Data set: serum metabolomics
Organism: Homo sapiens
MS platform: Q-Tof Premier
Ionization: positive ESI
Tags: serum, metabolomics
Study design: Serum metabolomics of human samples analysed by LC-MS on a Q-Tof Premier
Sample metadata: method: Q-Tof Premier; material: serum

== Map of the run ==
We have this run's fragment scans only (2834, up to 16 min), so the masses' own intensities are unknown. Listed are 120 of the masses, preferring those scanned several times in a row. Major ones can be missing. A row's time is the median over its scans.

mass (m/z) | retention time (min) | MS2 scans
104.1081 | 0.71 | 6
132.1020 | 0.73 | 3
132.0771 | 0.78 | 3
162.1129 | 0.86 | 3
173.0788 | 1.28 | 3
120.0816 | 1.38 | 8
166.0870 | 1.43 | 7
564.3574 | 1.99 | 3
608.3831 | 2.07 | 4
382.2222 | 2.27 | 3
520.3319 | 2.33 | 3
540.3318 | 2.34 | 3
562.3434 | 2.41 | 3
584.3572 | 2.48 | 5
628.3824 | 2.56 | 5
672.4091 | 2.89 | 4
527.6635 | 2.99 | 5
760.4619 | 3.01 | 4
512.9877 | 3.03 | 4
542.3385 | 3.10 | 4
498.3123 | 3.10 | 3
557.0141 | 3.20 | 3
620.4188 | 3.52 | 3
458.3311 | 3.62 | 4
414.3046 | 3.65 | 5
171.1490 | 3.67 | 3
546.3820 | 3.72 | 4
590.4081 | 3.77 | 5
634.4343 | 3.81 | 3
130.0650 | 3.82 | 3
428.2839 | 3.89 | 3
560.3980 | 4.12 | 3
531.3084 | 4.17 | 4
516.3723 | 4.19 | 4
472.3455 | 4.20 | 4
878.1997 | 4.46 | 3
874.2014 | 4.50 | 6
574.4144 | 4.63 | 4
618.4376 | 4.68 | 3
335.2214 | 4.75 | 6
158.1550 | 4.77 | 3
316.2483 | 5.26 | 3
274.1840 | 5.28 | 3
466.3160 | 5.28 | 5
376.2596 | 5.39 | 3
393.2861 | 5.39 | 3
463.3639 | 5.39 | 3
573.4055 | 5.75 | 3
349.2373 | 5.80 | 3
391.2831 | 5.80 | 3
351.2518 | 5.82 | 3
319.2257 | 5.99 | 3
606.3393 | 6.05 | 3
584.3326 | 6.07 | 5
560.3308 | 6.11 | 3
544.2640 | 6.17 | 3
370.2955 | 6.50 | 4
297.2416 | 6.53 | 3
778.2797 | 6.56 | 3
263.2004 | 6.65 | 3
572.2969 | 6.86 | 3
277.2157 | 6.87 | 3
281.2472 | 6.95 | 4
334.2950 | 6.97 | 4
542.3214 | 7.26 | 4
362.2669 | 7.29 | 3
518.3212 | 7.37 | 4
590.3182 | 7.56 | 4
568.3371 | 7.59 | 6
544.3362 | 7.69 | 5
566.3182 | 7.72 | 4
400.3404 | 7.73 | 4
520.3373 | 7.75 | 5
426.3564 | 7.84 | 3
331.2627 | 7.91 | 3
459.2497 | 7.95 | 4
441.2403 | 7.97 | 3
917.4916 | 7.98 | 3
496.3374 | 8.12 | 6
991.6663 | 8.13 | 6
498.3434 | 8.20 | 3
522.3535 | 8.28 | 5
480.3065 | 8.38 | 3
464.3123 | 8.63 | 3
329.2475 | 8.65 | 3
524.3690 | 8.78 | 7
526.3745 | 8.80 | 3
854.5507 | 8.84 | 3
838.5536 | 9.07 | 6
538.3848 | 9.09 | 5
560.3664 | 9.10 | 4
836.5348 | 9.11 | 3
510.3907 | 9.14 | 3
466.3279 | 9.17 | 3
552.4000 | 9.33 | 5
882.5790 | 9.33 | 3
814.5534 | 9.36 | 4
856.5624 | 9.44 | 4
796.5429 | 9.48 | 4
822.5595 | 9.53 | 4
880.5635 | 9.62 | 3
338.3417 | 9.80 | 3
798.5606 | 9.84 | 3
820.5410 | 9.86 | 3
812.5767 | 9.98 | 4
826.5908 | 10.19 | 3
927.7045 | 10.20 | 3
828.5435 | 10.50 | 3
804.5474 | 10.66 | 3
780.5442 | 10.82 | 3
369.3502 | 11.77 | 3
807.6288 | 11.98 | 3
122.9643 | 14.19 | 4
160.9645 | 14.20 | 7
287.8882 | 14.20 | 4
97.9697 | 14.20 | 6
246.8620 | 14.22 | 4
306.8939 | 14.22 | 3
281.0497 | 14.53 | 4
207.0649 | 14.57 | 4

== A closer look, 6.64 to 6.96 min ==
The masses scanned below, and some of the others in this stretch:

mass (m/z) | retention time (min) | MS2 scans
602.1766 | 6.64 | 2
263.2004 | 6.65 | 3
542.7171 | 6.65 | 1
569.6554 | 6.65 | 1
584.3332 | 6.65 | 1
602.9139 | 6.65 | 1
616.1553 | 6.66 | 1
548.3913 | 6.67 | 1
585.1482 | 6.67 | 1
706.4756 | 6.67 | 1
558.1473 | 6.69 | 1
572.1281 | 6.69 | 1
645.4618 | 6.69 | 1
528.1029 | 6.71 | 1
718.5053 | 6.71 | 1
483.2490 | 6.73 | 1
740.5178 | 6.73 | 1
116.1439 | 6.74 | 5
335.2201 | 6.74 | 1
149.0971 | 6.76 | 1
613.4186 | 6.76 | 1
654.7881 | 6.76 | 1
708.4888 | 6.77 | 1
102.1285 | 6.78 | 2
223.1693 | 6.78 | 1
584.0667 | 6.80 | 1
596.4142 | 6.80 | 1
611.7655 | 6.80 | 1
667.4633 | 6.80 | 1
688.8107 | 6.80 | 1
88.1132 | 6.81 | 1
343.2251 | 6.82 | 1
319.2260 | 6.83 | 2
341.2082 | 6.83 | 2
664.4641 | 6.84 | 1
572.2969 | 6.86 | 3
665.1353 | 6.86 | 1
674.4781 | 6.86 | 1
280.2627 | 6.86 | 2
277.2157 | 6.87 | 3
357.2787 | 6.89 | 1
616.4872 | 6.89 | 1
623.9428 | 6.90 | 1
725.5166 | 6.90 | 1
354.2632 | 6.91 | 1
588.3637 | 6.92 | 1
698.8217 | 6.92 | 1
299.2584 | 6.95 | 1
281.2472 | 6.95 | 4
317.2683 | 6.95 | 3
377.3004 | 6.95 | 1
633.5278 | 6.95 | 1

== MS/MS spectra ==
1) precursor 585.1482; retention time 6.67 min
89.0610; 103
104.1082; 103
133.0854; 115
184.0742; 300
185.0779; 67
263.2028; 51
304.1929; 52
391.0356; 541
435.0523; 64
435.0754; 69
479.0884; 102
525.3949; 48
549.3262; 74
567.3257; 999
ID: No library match. Formula: undetermined. By mass alone: 104.1082 C5H14NO+, 89.0610 C4H9O2+.

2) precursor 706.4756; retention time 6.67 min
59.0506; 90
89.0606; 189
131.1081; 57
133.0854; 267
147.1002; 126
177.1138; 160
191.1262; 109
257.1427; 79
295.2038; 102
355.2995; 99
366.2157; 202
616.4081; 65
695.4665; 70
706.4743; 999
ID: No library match. Formula: undetermined. By mass alone: 131.1081 C7H15O2+, 89.0606 C4H9O2+, 59.0506 C3H7O+.

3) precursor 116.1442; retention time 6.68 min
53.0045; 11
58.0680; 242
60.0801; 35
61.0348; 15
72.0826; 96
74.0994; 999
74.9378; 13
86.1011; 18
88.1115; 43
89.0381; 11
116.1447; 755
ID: Tentative composition C7H18N+. Much of the strong signal is not assigned to this ion.

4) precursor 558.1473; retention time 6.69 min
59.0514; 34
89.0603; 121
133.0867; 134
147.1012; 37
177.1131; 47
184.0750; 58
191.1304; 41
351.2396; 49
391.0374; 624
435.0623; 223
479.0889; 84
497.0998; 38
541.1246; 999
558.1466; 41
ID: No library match. Ranked ion formulas (unconfirmed): C27H25N3NaO9+ 0.84; C29H24N3O9+ 0.15. If right, neutral C27H25N3O9, [M+Na]+. Under C27H25N3NaO9+: fragments: 541.1246 C27H22N2NaO9+, 133.0867 C6H13O3+, 89.0603 C4H9O2+. Mass differences fit NH3 to 541.1246.

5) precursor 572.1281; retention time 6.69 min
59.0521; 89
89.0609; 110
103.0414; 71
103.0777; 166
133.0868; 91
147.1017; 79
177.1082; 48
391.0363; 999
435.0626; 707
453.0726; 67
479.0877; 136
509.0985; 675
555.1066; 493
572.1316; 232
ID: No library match. Formula: undetermined. Mass differences fit NH3 to 555.1066. By mass alone: 89.0609 C4H9O2+.

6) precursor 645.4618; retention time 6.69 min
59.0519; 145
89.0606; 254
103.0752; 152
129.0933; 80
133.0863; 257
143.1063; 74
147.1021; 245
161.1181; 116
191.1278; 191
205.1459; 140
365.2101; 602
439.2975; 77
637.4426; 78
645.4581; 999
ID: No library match. Formula: undetermined. By mass alone: 89.0606 C4H9O2+.

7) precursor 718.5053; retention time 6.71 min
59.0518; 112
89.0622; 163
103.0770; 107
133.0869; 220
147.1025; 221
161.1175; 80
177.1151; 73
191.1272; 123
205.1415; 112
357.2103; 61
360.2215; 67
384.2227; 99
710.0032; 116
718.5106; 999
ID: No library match. Formula: undetermined. By mass alone: 103.0770 C5H11O2+.

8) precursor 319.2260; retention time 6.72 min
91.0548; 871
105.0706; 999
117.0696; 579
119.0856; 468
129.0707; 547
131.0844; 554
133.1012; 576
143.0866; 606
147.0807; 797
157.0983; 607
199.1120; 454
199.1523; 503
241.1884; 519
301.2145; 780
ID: Ion formula C18H32NaO3+; adduct and structure open. This ion alone may not settle the call.
Fragment ions:
91.0548 C7H7+
105.0706 C8H9+
117.0696 C9H9+
119.0856 C9H11+
129.0707 C10H9+
133.1012 C10H13+
143.0866 C11H11+
147.0807 C10H11O+
301.2145 C18H30NaO2+ (H2O lost)

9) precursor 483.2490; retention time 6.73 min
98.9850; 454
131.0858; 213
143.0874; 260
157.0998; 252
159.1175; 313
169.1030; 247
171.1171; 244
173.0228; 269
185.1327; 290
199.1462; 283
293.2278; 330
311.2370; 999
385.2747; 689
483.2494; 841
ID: Tentative composition C25H40O7P+.
Fragment ions:
98.9850 H4O4P+
131.0858 C10H11+
143.0874 C11H11+
159.1175 C12H15+
169.1030 C13H13+
171.1171 C13H15+
185.1327 C14H17+
385.2747 C25H37O3+ (H3PO4 lost)
483.2494 C25H40O7P+ (precursor)

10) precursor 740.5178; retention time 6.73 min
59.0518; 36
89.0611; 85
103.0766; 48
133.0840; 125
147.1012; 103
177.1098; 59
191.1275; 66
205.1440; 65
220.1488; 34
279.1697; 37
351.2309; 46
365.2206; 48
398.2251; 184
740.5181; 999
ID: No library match. Formula: undetermined. By mass alone: 103.0766 C5H11O2+, 89.0611 C4H9O2+.

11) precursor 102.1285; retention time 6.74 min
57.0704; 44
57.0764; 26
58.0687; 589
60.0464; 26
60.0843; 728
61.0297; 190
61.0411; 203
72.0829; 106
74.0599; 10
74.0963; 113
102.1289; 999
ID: Ion formula C6H16N+; adduct and structure open. Much of the strong signal is not assigned to this ion.

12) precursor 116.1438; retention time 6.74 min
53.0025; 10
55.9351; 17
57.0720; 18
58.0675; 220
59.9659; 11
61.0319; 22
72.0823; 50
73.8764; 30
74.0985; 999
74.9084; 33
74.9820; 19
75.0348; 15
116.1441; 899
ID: Tentative composition C7H18N+. Much of the strong signal is not assigned to this ion.

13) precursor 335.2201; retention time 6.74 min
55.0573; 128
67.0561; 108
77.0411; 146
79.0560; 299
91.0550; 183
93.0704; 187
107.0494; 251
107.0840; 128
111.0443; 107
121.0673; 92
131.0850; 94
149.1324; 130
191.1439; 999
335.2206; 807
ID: Tentative composition C20H31O4+.
Fragment ions:
79.0560 C6H7+
91.0550 C7H7+
93.0704 C7H9+
107.0494 C7H7O+
111.0443 C6H7O2+
131.0850 C10H11+
149.1324 C11H17+
191.1439 C13H19O+
335.2206 C20H31O4+ (precursor)

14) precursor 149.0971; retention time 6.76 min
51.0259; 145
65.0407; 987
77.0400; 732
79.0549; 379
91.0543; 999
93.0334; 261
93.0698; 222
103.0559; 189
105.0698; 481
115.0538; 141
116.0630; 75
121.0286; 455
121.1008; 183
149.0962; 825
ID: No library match. Formula: undetermined. Mass differences fit C2H6O to 103.0559. By mass alone: 103.0559 C8H7+, 79.0549 C6H7+, 77.0400 C6H5+.

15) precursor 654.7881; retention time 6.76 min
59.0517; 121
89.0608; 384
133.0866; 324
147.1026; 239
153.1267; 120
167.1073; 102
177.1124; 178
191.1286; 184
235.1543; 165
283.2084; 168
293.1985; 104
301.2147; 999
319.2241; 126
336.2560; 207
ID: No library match. Formula: undetermined. By mass alone: 89.0608 C4H9O2+.

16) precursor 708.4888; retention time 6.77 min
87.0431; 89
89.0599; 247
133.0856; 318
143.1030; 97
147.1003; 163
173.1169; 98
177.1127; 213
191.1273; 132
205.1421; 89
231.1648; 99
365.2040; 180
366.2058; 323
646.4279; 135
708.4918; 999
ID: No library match. Formula: undetermined. By mass alone: 89.0599 C4H9O2+, 87.0431 C4H7O2+.

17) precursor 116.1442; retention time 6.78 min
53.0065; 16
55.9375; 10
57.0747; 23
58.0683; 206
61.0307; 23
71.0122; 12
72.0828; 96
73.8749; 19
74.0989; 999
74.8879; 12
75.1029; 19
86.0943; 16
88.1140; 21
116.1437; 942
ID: Tentative composition C7H18N+. Much of the strong signal is not assigned to this ion.

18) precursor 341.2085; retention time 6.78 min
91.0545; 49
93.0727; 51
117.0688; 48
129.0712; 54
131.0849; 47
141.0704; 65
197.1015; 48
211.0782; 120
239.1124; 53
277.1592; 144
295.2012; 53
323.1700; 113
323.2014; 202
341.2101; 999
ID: Ion formula C20H30NaO3+; adduct and structure open. This ion alone may not settle the call.
Fragment ions:
91.0545 C7H7+
129.0712 C10H9+
141.0704 C11H9+
323.2014 C20H28NaO2+ (H2O lost)
341.2101 C20H30NaO3+ (precursor)

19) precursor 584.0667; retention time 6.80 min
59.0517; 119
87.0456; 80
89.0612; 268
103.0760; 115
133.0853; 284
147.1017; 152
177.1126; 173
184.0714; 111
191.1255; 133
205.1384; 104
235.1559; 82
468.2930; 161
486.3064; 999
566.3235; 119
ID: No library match. Formula: undetermined. By mass alone: 89.0612 C4H9O2+, 87.0456 C4H7O2+.

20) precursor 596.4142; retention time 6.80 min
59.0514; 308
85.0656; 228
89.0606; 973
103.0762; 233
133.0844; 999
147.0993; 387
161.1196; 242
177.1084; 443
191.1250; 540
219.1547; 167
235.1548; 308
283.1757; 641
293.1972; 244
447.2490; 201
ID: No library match. Formula: undetermined. By mass alone: 89.0606 C4H9O2+.

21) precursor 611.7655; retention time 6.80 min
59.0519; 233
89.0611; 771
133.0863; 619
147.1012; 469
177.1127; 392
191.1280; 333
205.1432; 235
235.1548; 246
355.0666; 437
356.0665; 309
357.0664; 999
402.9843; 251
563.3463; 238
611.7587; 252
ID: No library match. Formula: undetermined. By mass alone: 89.0611 C4H9O2+.

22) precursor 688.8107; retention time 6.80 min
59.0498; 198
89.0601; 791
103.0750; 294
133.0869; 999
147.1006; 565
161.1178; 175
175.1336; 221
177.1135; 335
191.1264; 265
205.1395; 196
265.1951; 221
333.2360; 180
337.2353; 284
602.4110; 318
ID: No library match. Formula: undetermined. By mass alone: 89.0601 C4H9O2+, 59.0498 C3H7O+.

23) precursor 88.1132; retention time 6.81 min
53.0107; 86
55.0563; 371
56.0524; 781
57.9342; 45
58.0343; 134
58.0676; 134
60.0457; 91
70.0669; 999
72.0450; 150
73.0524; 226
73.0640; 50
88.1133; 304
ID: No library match. Formula: undetermined.

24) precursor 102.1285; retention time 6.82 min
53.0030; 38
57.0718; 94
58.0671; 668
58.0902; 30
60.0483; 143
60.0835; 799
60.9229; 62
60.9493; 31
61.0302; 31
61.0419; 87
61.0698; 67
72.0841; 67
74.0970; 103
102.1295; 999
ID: Ion formula C6H16N+; adduct and structure open. Much of the strong signal is not assigned to this ion.

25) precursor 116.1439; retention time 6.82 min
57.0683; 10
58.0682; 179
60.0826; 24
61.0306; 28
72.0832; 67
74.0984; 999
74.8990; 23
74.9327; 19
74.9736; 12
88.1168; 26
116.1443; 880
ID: Tentative composition C7H18N+. This scan alone may not settle the call. Much of the strong signal is not assigned to this ion.

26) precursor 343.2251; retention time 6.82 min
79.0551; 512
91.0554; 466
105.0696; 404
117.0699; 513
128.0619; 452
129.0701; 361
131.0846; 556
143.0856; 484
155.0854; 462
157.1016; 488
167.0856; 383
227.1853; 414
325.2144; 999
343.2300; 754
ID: Ion formula C22H31O3+; adduct and structure open.
Fragment ions:
79.0551 C6H7+
91.0554 C7H7+
105.0696 C8H9+
117.0699 C9H9+
129.0701 C10H9+
143.0856 C11H11+
155.0854 C12H11+
157.1016 C12H13+
167.0856 C13H11+
343.2300 C22H31O3+ (precursor)

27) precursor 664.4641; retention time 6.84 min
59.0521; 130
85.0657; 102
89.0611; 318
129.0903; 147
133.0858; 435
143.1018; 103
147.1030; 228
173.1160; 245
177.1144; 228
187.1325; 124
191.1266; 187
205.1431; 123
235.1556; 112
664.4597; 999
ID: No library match. Formula: undetermined. By mass alone: 89.0611 C4H9O2+.

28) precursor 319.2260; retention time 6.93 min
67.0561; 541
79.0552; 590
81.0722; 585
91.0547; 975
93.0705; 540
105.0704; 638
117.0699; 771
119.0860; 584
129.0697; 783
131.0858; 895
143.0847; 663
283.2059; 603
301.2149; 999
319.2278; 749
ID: Ion formula C20H31O3+; adduct and structure open.
Candidates, with the chance of each:
Prostaglandin A1, CCCCCC(O)C=CC1C=CC(=O)C1CCCCCCC(=O)O as [M+H-H2O]+, p=20%
7-(2-oct-1-enyl-5-oxocyclopentylidene)hept-5-enoic acid, CCCCCCC=CC1CCC(=O)C1=CC=CCCCC(=O)O as [M+H]+, p=5%
CCCCCC=CC=C1C(=O)CCC1CC=CCCCC(=O)O as [M+H]+, p=4%
something else, p=71%
Fragment ions:
79.0552 C6H7+
91.0547 C7H7+
93.0705 C7H9+
105.0704 C8H9+
117.0699 C9H9+
119.0860 C9H11+
129.0697 C10H9+
131.0858 C10H11+
283.2059 C20H27O+ (2 H2O lost)
319.2278 C20H31O3+ (precursor)

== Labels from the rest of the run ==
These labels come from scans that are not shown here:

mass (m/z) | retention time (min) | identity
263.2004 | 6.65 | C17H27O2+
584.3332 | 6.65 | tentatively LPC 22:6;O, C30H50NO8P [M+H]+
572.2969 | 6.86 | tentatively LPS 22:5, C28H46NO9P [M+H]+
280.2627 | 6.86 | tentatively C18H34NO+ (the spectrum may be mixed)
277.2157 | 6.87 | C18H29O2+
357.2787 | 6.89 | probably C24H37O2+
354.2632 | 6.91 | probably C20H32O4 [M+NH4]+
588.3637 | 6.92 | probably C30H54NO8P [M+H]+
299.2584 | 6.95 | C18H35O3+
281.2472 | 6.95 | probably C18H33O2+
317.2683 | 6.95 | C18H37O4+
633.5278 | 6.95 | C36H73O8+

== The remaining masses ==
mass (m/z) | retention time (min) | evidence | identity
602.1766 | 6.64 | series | likely a PEG-type polymer or detergent, in a series 44.026 Da apart in neutral mass
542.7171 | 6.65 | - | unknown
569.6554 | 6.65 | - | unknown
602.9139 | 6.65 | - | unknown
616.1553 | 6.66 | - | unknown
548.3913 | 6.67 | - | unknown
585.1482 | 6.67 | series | likely a PEG-type polymer or detergent, in a series 44.026 Da apart in neutral mass
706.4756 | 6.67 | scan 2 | unknown
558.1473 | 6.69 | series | likely a PEG-type polymer or detergent, in a series 44.026 Da apart in neutral mass
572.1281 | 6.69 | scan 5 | unknown
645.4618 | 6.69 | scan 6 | unknown
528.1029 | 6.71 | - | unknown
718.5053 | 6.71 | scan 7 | unknown
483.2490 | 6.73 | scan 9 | tentatively C25H40O7P+
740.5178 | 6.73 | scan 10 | unknown
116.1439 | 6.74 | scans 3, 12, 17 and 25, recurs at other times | tentatively C7H18N+ (the spectrum may be mixed) (perhaps background, or a peak's tail)
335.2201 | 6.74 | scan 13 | tentatively C20H31O4+
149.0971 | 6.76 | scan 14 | unknown
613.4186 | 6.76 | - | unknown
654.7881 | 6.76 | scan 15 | unknown
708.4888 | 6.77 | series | likely a PEG-type polymer or detergent, in a series 44.026 Da apart in neutral mass
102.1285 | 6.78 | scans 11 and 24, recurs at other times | probably C6H16N+ (the spectrum may be mixed) (perhaps background, or a peak's tail)
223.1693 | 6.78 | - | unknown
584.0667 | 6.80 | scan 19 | unknown
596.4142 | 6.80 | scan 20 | unknown
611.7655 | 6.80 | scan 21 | unknown
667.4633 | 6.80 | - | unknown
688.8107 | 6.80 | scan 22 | unknown
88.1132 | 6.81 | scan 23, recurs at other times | unknown (perhaps background, or a peak's tail)
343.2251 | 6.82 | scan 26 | C22H31O3+
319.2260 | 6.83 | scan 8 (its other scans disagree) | probably C18H32NaO3+
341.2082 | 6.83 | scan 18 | probably C20H30NaO3+
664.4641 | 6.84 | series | likely a PEG-type polymer or detergent, in a series 44.026 Da apart in neutral mass
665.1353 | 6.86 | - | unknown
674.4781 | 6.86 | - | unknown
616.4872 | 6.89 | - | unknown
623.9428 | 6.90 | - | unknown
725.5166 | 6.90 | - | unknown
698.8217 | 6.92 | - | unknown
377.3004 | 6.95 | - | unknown